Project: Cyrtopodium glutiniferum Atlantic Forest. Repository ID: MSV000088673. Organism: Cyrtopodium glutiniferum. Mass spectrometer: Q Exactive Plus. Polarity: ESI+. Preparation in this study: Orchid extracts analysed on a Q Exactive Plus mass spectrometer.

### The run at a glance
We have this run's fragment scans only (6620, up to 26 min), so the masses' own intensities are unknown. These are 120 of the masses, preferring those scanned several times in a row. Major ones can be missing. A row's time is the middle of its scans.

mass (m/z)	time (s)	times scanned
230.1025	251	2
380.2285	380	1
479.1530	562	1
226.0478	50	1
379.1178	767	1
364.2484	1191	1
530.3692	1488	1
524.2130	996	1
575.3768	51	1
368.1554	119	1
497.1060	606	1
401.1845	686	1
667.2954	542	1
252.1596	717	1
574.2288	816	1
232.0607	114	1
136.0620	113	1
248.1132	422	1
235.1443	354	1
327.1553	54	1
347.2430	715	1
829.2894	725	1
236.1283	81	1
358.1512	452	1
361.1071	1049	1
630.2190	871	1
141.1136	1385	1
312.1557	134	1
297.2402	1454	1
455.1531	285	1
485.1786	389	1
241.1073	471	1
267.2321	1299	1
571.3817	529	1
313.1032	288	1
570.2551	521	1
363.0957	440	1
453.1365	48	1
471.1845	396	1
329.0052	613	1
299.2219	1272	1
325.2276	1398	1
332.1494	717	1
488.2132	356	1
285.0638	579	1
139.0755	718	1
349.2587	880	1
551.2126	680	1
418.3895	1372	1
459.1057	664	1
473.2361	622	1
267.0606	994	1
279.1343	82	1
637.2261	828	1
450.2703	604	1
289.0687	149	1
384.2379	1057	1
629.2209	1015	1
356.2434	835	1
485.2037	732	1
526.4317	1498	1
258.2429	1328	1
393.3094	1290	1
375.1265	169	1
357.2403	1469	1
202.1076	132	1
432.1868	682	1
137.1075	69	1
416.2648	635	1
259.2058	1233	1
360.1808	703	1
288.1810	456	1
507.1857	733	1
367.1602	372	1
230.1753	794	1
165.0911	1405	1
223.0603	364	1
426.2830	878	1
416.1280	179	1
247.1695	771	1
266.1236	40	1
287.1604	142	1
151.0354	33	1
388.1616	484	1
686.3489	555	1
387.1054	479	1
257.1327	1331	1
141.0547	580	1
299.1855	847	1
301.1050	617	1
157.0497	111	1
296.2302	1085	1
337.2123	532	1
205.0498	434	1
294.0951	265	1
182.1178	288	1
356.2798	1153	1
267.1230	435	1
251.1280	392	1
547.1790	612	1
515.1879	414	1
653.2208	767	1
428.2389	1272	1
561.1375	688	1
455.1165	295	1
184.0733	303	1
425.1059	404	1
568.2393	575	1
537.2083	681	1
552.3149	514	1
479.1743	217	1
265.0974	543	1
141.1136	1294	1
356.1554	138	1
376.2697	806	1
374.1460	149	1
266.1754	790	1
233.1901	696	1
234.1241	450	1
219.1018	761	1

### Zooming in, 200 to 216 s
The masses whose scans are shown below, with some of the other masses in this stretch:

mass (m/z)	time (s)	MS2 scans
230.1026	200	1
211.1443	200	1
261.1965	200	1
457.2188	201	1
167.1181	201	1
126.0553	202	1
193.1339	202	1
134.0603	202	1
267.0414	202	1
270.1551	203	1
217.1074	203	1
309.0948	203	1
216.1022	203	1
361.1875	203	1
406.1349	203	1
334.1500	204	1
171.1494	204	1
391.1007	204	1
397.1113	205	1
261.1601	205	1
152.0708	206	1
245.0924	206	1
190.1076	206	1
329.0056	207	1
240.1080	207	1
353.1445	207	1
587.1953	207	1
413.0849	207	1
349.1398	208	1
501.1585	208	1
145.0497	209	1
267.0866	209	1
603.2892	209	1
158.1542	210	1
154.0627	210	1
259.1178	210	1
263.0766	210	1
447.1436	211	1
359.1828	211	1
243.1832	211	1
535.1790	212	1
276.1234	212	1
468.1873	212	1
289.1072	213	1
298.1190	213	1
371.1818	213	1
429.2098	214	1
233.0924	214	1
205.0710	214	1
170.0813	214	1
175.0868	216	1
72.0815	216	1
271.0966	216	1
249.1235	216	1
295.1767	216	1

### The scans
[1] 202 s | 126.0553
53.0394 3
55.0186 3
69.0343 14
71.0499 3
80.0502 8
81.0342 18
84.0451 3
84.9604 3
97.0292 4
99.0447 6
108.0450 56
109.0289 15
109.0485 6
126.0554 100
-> Ion C6H8NO2+, likely [M+H]+ of C6H7NO2; structure open.
Annotated peaks:
53.0394 C4H5+ loss of C2H3NO2
55.0186 C3H3O+ loss of C3H5NO
69.0343 C4H5O+ loss of C2H3NO
71.0499 C4H7O+ loss of C2HNO
80.0502 C5H6N+ loss of CH2O2
81.0342 C5H5O+ loss of CH3NO
84.0451 C4H6NO+ loss of C2H2O
97.0292 C5H5O2+ loss of CH3N
99.0447 C5H7O2+ loss of HCN
108.0450 C6H6NO+ loss of H2O
109.0289 C6H5O2+ loss of NH3
126.0554 C6H8NO2+ (precursor)
Chance of each structure for C6H7NO2 [M+H]+:
4-iminocyclohexa-1,5-diene-1,3-diol, N=C1C=CC(O)=CC1O: 0.12
4-Aminocatechol, Nc1ccc(O)c(O)c1: 0.11
2-aminobenzene-1,3-diol, Nc1c(O)cccc1O: 0.07
3-aminobenzene-1,2-diol, Nc1cccc(O)c1O: 0.05
aminohydroquinone, Nc1cc(O)ccc1O: 0.04
not listed: 0.61

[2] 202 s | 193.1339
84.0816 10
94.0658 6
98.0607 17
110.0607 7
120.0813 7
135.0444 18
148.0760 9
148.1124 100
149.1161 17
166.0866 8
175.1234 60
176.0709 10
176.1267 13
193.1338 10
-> The ion is C11H17N2O+.
Annotated peaks:
84.0816 C5H10N+ loss of C6H7NO
94.0658 C6H8N+ loss of C5H9NO
98.0607 C5H8NO+ loss of C6H9N
110.0607 C6H8NO+ loss of C5H9N
120.0813 C8H10N+ loss of C3H7NO
148.0760 C9H10NO+ loss of C2H7N
148.1124 C10H14N+ loss of CH3NO
175.1234 C11H15N2+ loss of H2O
193.1338 C11H17N2O+ (precursor)

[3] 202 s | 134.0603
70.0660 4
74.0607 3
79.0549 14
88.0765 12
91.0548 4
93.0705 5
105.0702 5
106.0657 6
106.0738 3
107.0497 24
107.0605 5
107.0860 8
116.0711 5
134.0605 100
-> The ion is C8H8NO+. A better scan would help confirm this.

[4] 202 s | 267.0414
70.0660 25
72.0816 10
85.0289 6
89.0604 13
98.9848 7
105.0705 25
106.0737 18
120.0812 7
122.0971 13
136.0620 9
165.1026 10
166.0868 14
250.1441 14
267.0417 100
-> By mass alone: 136.0620 C5H6N5+, 105.0705 C8H9+, 85.0289 C4H5O2+.

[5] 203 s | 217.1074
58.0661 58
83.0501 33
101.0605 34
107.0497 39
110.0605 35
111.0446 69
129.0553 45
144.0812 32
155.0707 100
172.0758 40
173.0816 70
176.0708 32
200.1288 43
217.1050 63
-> By mass alone: 173.0816 C8H13O4+, 155.0707 C8H11O3+, 144.0812 C10H10N+, 129.0553 C6H9O3+, 111.0446 C6H7O2+, 110.0605 C6H8NO+, 101.0605 C5H9O2+.

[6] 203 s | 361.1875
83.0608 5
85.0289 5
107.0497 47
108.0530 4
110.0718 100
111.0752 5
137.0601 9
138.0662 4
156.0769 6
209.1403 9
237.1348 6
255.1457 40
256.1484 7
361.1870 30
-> Ion C18H25N4O4+, likely [M+H]+ of C18H24N4O4; structure open.
Annotated peaks:
83.0608 C4H7N2+
85.0289 C4H5O2+
107.0497 C7H7O+
110.0718 C5H8N3+
137.0601 C8H9O2+
156.0769 C6H10N3O2+
209.1403 C10H17N4O+ loss of C8H8O3
237.1348 C11H17N4O2+ loss of C7H8O2
255.1457 C11H19N4O3+ loss of C7H6O
361.1870 C18H25N4O4+ (precursor)

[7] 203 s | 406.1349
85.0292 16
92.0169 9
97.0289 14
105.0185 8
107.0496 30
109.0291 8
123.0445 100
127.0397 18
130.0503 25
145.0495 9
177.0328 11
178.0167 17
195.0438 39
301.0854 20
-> The ion is C16H24NO11+.
Annotated peaks:
85.0292 C4H5O2+
97.0289 C5H5O2+
105.0185 C3H5O4+
107.0496 C7H7O+
109.0291 C6H5O2+
123.0445 C7H7O2+
127.0397 C6H7O3+
145.0495 C6H9O4+

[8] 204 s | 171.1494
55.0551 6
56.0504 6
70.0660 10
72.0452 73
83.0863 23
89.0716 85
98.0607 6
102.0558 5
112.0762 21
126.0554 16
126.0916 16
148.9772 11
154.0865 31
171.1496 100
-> Ion C9H19N2O+, likely [M+H]+ of C9H18N2O; structure open.
Annotated peaks:
55.0551 C4H7+ loss of C5H12N2O
56.0504 C3H6N+ loss of C6H13NO
70.0660 C4H8N+ loss of C5H11NO
72.0452 C3H6NO+ loss of C6H13N
83.0863 C6H11+ loss of C3H8N2O
89.0716 C3H9N2O+ loss of C6H10
98.0607 C5H8NO+ loss of C4H11N
112.0762 C6H10NO+ loss of C3H9N
126.0916 C7H12NO+ loss of C2H7N
171.1496 C9H19N2O+ (precursor)
Chance of each structure for C9H18N2O [M+H]+:
3-Cyclohexyl-1,1-dimethylurea, CN(C)C(=O)NC1CCCCC1: 0.41
not listed: 0.59

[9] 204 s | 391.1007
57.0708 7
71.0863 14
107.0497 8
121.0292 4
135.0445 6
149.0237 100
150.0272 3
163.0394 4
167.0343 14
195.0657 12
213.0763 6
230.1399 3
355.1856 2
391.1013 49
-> Ion C14H24KO10+, likely [M+K]+ of C14H24O10; structure open. Another ion of the same compound would help confirm this.
Annotated peaks:
57.0708 C4H9+
71.0863 C5H11+
107.0497 C7H7O+
135.0445 C8H7O2+
149.0237 C8H5O3+
167.0343 C8H7O4+
195.0657 C10H11O4+
213.0763 C10H13O5+
391.1013 C14H24KO10+ (precursor)

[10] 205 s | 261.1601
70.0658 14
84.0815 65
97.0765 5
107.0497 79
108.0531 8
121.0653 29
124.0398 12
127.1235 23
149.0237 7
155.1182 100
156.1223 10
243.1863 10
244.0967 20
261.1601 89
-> The ion is C15H21N2O2+.
Annotated peaks:
70.0658 C4H8N+ loss of C11H13NO2
84.0815 C5H10N+ loss of C10H11NO2
97.0765 C5H9N2+ loss of C10H12O2
107.0497 C7H7O+ loss of C8H14N2O
121.0653 C8H9O+ loss of C7H12N2O
124.0398 C6H6NO2+ loss of C9H15N
127.1235 C7H15N2+ loss of C8H6O2
155.1182 C8H15N2O+ loss of C7H6O
261.1601 C15H21N2O2+ (precursor)

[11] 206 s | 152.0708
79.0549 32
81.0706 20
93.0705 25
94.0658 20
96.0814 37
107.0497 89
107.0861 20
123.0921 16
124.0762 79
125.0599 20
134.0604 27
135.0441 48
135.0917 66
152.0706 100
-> The ion is C8H10NO2+.
Annotated peaks:
79.0549 C6H7+ loss of C2H3NO2
81.0706 C6H9+ loss of C2HNO2
93.0705 C7H9+ loss of CHNO2
94.0658 C6H8N+ loss of C2H2O2
96.0814 C6H10N+ loss of C2O2
107.0497 C7H7O+ loss of CH3NO
124.0762 C7H10NO+ loss of CO
125.0599 C7H9O2+ loss of HCN
134.0604 C8H8NO+ loss of H2O
135.0441 C8H7O2+ loss of NH3
152.0706 C8H10NO2+ (precursor)

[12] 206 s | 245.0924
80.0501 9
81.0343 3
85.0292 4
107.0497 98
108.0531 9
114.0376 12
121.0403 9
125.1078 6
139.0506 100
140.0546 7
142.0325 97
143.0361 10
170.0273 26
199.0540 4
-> Tentative composition C13H13N2O3+.
Annotated peaks:
80.0501 C5H6N+ loss of C8H7NO3
85.0292 C4H5O2+ loss of C9H8N2O
107.0497 C7H7O+ loss of C6H6N2O2
121.0403 C6H5N2O+ loss of C7H8O2
139.0506 C6H7N2O2+ loss of C7H6O

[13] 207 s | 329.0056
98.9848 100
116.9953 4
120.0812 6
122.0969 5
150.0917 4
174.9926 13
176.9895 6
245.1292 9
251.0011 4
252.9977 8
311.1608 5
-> By mass alone: 122.0969 C8H12N+, 120.0812 C8H10N+.

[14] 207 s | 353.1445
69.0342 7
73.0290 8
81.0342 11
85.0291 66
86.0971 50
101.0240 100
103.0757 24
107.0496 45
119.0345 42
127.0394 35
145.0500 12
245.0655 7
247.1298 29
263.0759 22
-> Comes out with scan 9, and the two masses fit one molecule, C14H24O10, as [M+K]+ there and [M+H]+ here. Going by this scan only: By mass alone: 145.0500 C6H9O4+, 127.0394 C6H7O3+, 119.0345 C4H7O4+, 107.0496 C7H7O+, 103.0757 C5H11O2+, 101.0240 C4H5O3+, 86.0971 C5H12N+, 85.0291 C4H5O2+, 81.0342 C5H5O+, 73.0290 C3H5O2+, 69.0342 C4H5O+.

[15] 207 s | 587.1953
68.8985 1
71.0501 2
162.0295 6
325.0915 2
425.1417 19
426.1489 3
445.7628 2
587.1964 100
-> Tentative composition C24H36NaO15+.

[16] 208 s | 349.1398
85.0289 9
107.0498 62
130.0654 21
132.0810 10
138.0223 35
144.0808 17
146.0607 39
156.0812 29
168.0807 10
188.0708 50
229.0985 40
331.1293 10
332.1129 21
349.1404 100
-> Ion C17H21N2O6+, likely [M+H]+ of C17H20N2O6; structure open.
Annotated peaks:
85.0289 C4H5O2+
107.0498 C7H7O+
130.0654 C9H8N+
132.0810 C9H10N+
144.0808 C10H10N+
146.0607 C9H8NO+
156.0812 C11H10N+ loss of C6H11NO6
168.0807 C12H10N+ loss of C5H11NO6
188.0708 C11H10NO2+ loss of C6H11NO4
229.0985 C13H13N2O2+ loss of C4H8O4
331.1293 C17H19N2O5+ loss of H2O
349.1404 C17H21N2O6+ (precursor)

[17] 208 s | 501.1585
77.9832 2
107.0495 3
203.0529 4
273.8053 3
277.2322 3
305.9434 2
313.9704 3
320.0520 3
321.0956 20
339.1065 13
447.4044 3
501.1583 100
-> Tentative composition C20H30NaO13+.
Annotated peaks:
107.0495 C7H7O+
203.0529 C6H12NaO6+
321.0956 C14H18NaO7+ loss of C6H12O6
339.1065 C14H20NaO8+ loss of C6H10O5
501.1583 C20H30NaO13+ (precursor)
Chance of each structure for C20H30O13 [M+Na]+:
CCC(=O)OC1CC2(O)C(C(=O)OC)=COC(OC3OC(CO)C(O)C(O)C3O)C2C1(C)O: 0.11
Scroside D, OCC1OC(OC2C(O)C(CO)OC(OCCc3ccc(O)c(O)c3)C2O)C(O)C(O)C1O: 0.03
not listed: 0.86

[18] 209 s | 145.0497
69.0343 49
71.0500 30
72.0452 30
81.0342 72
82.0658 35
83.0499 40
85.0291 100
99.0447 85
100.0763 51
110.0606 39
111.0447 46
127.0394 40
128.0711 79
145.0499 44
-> Losses from the precursor: H2O to 127.0394, CH2O2 to 99.0447, C2H4O2 to 85.0291, CH2O2 + H2O to 81.0342. By mass alone: 127.0394 C6H7O3+, 111.0447 C6H7O2+, 110.0606 C6H8NO+, 99.0447 C5H7O2+, 85.0291 C4H5O2+, 83.0499 C5H7O+, 82.0658 C5H8N+, 81.0342 C5H5O+.

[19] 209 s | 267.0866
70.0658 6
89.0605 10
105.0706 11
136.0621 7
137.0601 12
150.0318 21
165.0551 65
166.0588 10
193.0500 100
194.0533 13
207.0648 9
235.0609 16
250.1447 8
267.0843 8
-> Ion C13H15O6+, likely [M+H]+ of C13H14O6; structure open.
Annotated peaks:
89.0605 C4H9O2+ loss of C9H6O4
105.0706 C8H9+ loss of C5H6O6
137.0601 C8H9O2+ loss of C5H6O4
150.0318 C8H6O3+•
165.0551 C9H9O3+ loss of C4H6O3
193.0500 C10H9O4+ loss of C3H6O2
235.0609 C12H11O5+ loss of CH4O
267.0843 C13H15O6+ (precursor)

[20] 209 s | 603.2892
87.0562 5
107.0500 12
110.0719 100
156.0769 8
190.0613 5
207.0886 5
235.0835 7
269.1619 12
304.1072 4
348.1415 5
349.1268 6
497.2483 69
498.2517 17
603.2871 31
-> Ion C27H39N8O8+, likely [M+H]+ of C27H38N8O8; structure open.
Annotated peaks:
87.0562 C3H7N2O+
107.0500 C7H7O+
110.0719 C5H8N3+
156.0769 C6H10N3O2+
190.0613 C9H8N3O2+
207.0886 C9H11N4O2+
235.0835 C10H11N4O3+
269.1619 C12H21N4O3+
348.1415 C13H22N3O8+
349.1268 C14H17N6O5+
497.2483 C20H33N8O7+ loss of C7H6O
603.2871 C27H39N8O8+ (precursor)

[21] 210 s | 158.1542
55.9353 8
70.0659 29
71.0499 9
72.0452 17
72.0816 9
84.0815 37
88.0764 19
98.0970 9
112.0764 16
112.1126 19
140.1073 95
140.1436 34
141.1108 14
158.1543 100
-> Ion C9H20NO+, likely [M+H]+ of C9H19NO; structure open.
Annotated peaks:
70.0659 C4H8N+ loss of C5H12O
71.0499 C4H7O+ loss of C5H13N
72.0452 C3H6NO+ loss of C6H14
72.0816 C4H10N+ loss of C5H10O
84.0815 C5H10N+ loss of C4H10O
88.0764 C4H10NO+ loss of C5H10
98.0970 C6H12N+ loss of C3H8O
112.1126 C7H14N+ loss of C2H6O
140.1436 C9H18N+ loss of H2O
158.1543 C9H20NO+ (precursor)

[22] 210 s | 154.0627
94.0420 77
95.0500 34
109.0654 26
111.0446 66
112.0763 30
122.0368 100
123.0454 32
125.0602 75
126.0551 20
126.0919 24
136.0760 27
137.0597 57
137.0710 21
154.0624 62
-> Losses from the precursor: CH4O to 122.0368, C2H4O2 to 94.0420. Ranked ion formulas (unconfirmed): C4H13NO3P+, score 0.70.

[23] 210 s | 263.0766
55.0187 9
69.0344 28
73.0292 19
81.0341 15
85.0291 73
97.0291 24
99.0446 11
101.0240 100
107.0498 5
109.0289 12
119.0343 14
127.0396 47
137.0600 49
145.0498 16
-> The ion is C10H15O8+.
Annotated peaks:
55.0187 C3H3O+
69.0344 C4H5O+ loss of C6H10O7
73.0292 C3H5O2+ loss of C7H10O6
81.0341 C5H5O+ loss of C5H10O7
85.0291 C4H5O2+ loss of C6H10O6
97.0291 C5H5O2+ loss of C5H10O6
99.0446 C5H7O2+ loss of C5H8O6
101.0240 C4H5O3+ loss of C6H10O5
107.0498 C7H7O+ loss of C3H8O7
109.0289 C6H5O2+ loss of C4H10O6
119.0343 C4H7O4+ loss of C6H8O4
127.0396 C6H7O3+ loss of C4H8O5
137.0600 C8H9O2+ loss of C2H6O6
145.0498 C6H9O4+ loss of C4H6O4

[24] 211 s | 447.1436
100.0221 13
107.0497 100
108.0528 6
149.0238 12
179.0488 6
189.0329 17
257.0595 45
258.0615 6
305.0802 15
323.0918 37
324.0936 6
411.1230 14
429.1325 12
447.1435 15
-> Ion C18H27N2O9S+, likely [M+H]+ of C18H26N2O9S; structure open.
Annotated peaks:
100.0221 C4H6NS+
107.0497 C7H7O+
149.0238 C8H5O3+
179.0488 C5H11N2O3S+
189.0329 C6H9N2O3S+
257.0595 C10H13N2O4S+ loss of C8H14O5
323.0918 C11H19N2O7S+ loss of C7H8O2
411.1230 C18H23N2O7S+ loss of 2 H2O
447.1435 C18H27N2O9S+ (precursor)

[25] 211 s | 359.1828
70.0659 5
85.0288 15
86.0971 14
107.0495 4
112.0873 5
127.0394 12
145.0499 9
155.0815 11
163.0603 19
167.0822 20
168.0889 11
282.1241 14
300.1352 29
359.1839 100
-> Tentative composition C16H27N2O7+. A better scan would help confirm this.
Annotated peaks:
70.0659 C4H8N+
85.0288 C4H5O2+
86.0971 C5H12N+
107.0495 C7H7O+
127.0394 C6H7O3+
145.0499 C6H9O4+
155.0815 C7H11N2O2+
163.0603 C6H11O5+ loss of C10H16N2O2
167.0822 C8H11N2O2+ loss of C8H16O5
359.1839 C16H27N2O7+ (precursor)

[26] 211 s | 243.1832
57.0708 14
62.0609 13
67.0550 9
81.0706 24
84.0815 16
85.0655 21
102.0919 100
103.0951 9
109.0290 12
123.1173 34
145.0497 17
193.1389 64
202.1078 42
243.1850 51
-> By mass alone: 123.1173 C9H15+, 102.0919 C5H12NO+, 84.0815 C5H10N+, 81.0706 C6H9+.

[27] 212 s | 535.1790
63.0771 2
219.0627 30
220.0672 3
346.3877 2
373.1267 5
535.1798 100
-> Ion C24H32NaO12+, likely [M+Na]+ of C24H32O12; structure open.
Annotated peaks:
219.0627 C10H12NaO4+
373.1267 C18H22NaO7+ loss of C6H10O5
535.1798 C24H32NaO12+ (precursor)

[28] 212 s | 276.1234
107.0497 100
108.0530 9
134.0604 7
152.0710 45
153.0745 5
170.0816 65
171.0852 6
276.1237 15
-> Ion C15H18NO4+, likely [M+H]+ of C15H17NO4; structure open.
Annotated peaks:
107.0497 C7H7O+ loss of C8H11NO3
134.0604 C8H8NO+ loss of C7H10O3
152.0710 C8H10NO2+ loss of C7H8O2
170.0816 C8H12NO3+ loss of C7H6O
276.1237 C15H18NO4+ (precursor)

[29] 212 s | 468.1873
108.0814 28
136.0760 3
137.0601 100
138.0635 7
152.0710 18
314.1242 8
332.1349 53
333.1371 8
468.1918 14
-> Ion C22H30NO10+, likely [M+H]+ of C22H29NO10; structure open. A better scan would help confirm this.
Annotated peaks:
108.0814 C7H10N+
137.0601 C8H9O2+
152.0710 C8H10NO2+
314.1242 C14H20NO7+ loss of C8H10O3
332.1349 C14H22NO8+ loss of C8H8O2
468.1918 C22H30NO10+ (precursor)

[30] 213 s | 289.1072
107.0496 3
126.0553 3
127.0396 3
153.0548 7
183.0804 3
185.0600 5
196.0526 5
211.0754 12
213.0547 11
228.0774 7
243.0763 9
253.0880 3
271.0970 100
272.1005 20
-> Ion C16H17O5+, likely [M+H]+ of C16H16O5; structure open.
Annotated peaks:
153.0548 C8H9O3+ loss of C8H8O2
185.0600 C12H9O2+ loss of C4H8O3
211.0754 C14H11O2+ loss of C2H6O3
213.0547 C13H9O3+ loss of C3H8O2
271.0970 C16H15O4+ loss of H2O

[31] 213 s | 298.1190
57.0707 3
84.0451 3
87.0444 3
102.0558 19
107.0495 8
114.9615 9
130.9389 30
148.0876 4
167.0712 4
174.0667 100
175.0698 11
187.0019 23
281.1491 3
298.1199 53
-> By mass alone: 107.0495 C7H7O+, 102.0558 C4H8NO2+. Ranked ion formulas (unconfirmed): C16H16N3O3+, score 0.44.

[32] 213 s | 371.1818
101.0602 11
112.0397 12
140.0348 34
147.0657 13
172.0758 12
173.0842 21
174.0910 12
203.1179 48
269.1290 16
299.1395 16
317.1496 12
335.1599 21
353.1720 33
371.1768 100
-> Losses from the precursor: H2O to 353.1720. By mass alone: 147.0657 C6H11O4+, 140.0348 C6H6NO3+, 112.0397 C5H6NO2+, 101.0602 C5H9O2+.

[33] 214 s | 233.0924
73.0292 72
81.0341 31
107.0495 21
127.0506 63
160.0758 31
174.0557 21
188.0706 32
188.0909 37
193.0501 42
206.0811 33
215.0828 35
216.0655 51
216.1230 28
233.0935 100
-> The ion is C12H13N2O3+.
Annotated peaks:
73.0292 C3H5O2+ loss of C9H8N2O
81.0341 C5H5O+ loss of C7H8N2O2
107.0495 C7H7O+ loss of C5H6N2O2
127.0506 C5H7N2O2+ loss of C7H6O
160.0758 C10H10NO+ loss of C2H3NO2
174.0557 C10H8NO2+ loss of C2H5NO
188.0706 C11H10NO2+ loss of CH3NO
206.0811 C11H12NO3+ loss of HCN
215.0828 C12H11N2O2+ loss of H2O
216.0655 C12H10NO3+ loss of NH3
233.0935 C12H13N2O3+ (precursor)

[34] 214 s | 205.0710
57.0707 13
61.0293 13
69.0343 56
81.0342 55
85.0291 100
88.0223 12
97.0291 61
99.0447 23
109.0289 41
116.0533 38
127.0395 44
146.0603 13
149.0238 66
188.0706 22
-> The ion is C8H13O6+.
Annotated peaks:
57.0707 C4H9+ loss of C4H4O6
61.0293 C2H5O2+ loss of C6H8O4
69.0343 C4H5O+ loss of C4H8O5
81.0342 C5H5O+ loss of C3H8O5
85.0291 C4H5O2+ loss of C4H8O4
97.0291 C5H5O2+ loss of C3H8O4
99.0447 C5H7O2+ loss of C3H6O4
109.0289 C6H5O2+
127.0395 C6H7O3+ loss of C2H6O3

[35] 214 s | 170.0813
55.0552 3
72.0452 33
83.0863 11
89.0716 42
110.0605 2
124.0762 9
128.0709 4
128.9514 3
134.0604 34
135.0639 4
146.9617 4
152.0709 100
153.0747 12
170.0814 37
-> Ion C8H12NO3+, likely [M+H]+ of C8H11NO3; structure open.
Annotated peaks:
72.0452 C3H6NO+ loss of C5H6O2
83.0863 C6H11+ loss of C2HNO3
124.0762 C7H10NO+ loss of CH2O2
128.0709 C6H10NO2+ loss of C2H2O
134.0604 C8H8NO+ loss of 2 H2O
152.0709 C8H10NO2+ loss of H2O
170.0814 C8H12NO3+ (precursor)
Chance of each structure for C8H11NO3 [M+H]+:
pyridoxine, Cc1ncc(CO)c(CO)c1O: 0.17
not listed: 0.83

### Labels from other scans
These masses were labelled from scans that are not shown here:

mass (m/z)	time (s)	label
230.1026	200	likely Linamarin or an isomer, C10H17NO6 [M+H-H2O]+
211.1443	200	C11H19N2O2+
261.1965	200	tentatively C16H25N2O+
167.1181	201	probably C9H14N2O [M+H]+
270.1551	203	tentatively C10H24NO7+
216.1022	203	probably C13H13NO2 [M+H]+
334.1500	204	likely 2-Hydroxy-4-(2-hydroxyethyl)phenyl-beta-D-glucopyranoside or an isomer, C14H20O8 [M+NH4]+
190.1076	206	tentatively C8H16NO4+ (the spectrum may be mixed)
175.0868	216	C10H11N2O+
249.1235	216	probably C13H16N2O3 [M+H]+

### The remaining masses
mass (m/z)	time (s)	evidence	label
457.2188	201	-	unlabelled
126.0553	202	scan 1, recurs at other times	probably C6H7NO2 [M+H]+ (perhaps background, or a peak's tail)
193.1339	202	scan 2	C11H17N2O+
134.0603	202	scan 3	probably C8H8NO+
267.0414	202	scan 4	unlabelled
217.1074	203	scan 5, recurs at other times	unlabelled (perhaps background, or a peak's tail)
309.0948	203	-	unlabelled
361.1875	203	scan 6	probably C18H24N4O4 [M+H]+
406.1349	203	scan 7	C16H24NO11+
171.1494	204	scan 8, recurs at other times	probably C9H18N2O [M+H]+ (perhaps background, or a peak's tail)
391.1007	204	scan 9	probably C14H24O10 [M+K]+
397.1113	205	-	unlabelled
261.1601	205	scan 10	C15H21N2O2+
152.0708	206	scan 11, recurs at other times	C8H10NO2+ (perhaps background, or a peak's tail)
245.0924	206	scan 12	tentatively C13H13N2O3+
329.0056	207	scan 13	unlabelled
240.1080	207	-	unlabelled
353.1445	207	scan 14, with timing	probably [M+H]+ of the molecule that gives 391.1007 (C14H24O10)
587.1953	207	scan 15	tentatively C24H36NaO15+
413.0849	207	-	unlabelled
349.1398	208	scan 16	probably C17H20N2O6 [M+H]+
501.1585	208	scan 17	tentatively C20H30NaO13+
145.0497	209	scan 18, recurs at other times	unlabelled (perhaps background, or a peak's tail)
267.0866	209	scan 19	probably C13H14O6 [M+H]+
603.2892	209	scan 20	probably C27H38N8O8 [M+H]+
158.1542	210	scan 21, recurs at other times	probably C9H19NO [M+H]+ (perhaps background, or a peak's tail)
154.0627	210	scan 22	unlabelled
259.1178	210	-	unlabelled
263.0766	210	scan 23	C10H15O8+
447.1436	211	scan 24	probably C18H26N2O9S [M+H]+
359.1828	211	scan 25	tentatively C16H27N2O7+
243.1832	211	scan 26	unlabelled
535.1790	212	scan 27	probably C24H32O12 [M+Na]+
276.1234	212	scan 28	probably C15H17NO4 [M+H]+
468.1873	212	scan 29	probably C22H29NO10 [M+H]+
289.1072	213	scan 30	probably C16H16O5 [M+H]+
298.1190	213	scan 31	unlabelled
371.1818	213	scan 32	unlabelled
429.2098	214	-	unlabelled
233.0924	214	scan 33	C12H13N2O3+
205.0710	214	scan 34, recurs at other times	C8H13O6+ (perhaps background, or a peak's tail)
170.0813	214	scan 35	probably C8H11NO3 [M+H]+
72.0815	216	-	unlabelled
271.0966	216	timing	probably [M+H-H2O]+ of the molecule that gives 289.1072 (C16H16O5)
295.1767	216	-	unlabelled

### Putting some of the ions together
- At 204 s, 2 masses probably come from one molecule, C14H24O10: 391.1007 [M+K]+ and 353.1445 [M+H]+.
- At 213 s, 2 masses probably come from one molecule, C16H16O5: 289.1072 [M+H]+ and 271.0966 [M+H-H2O]+.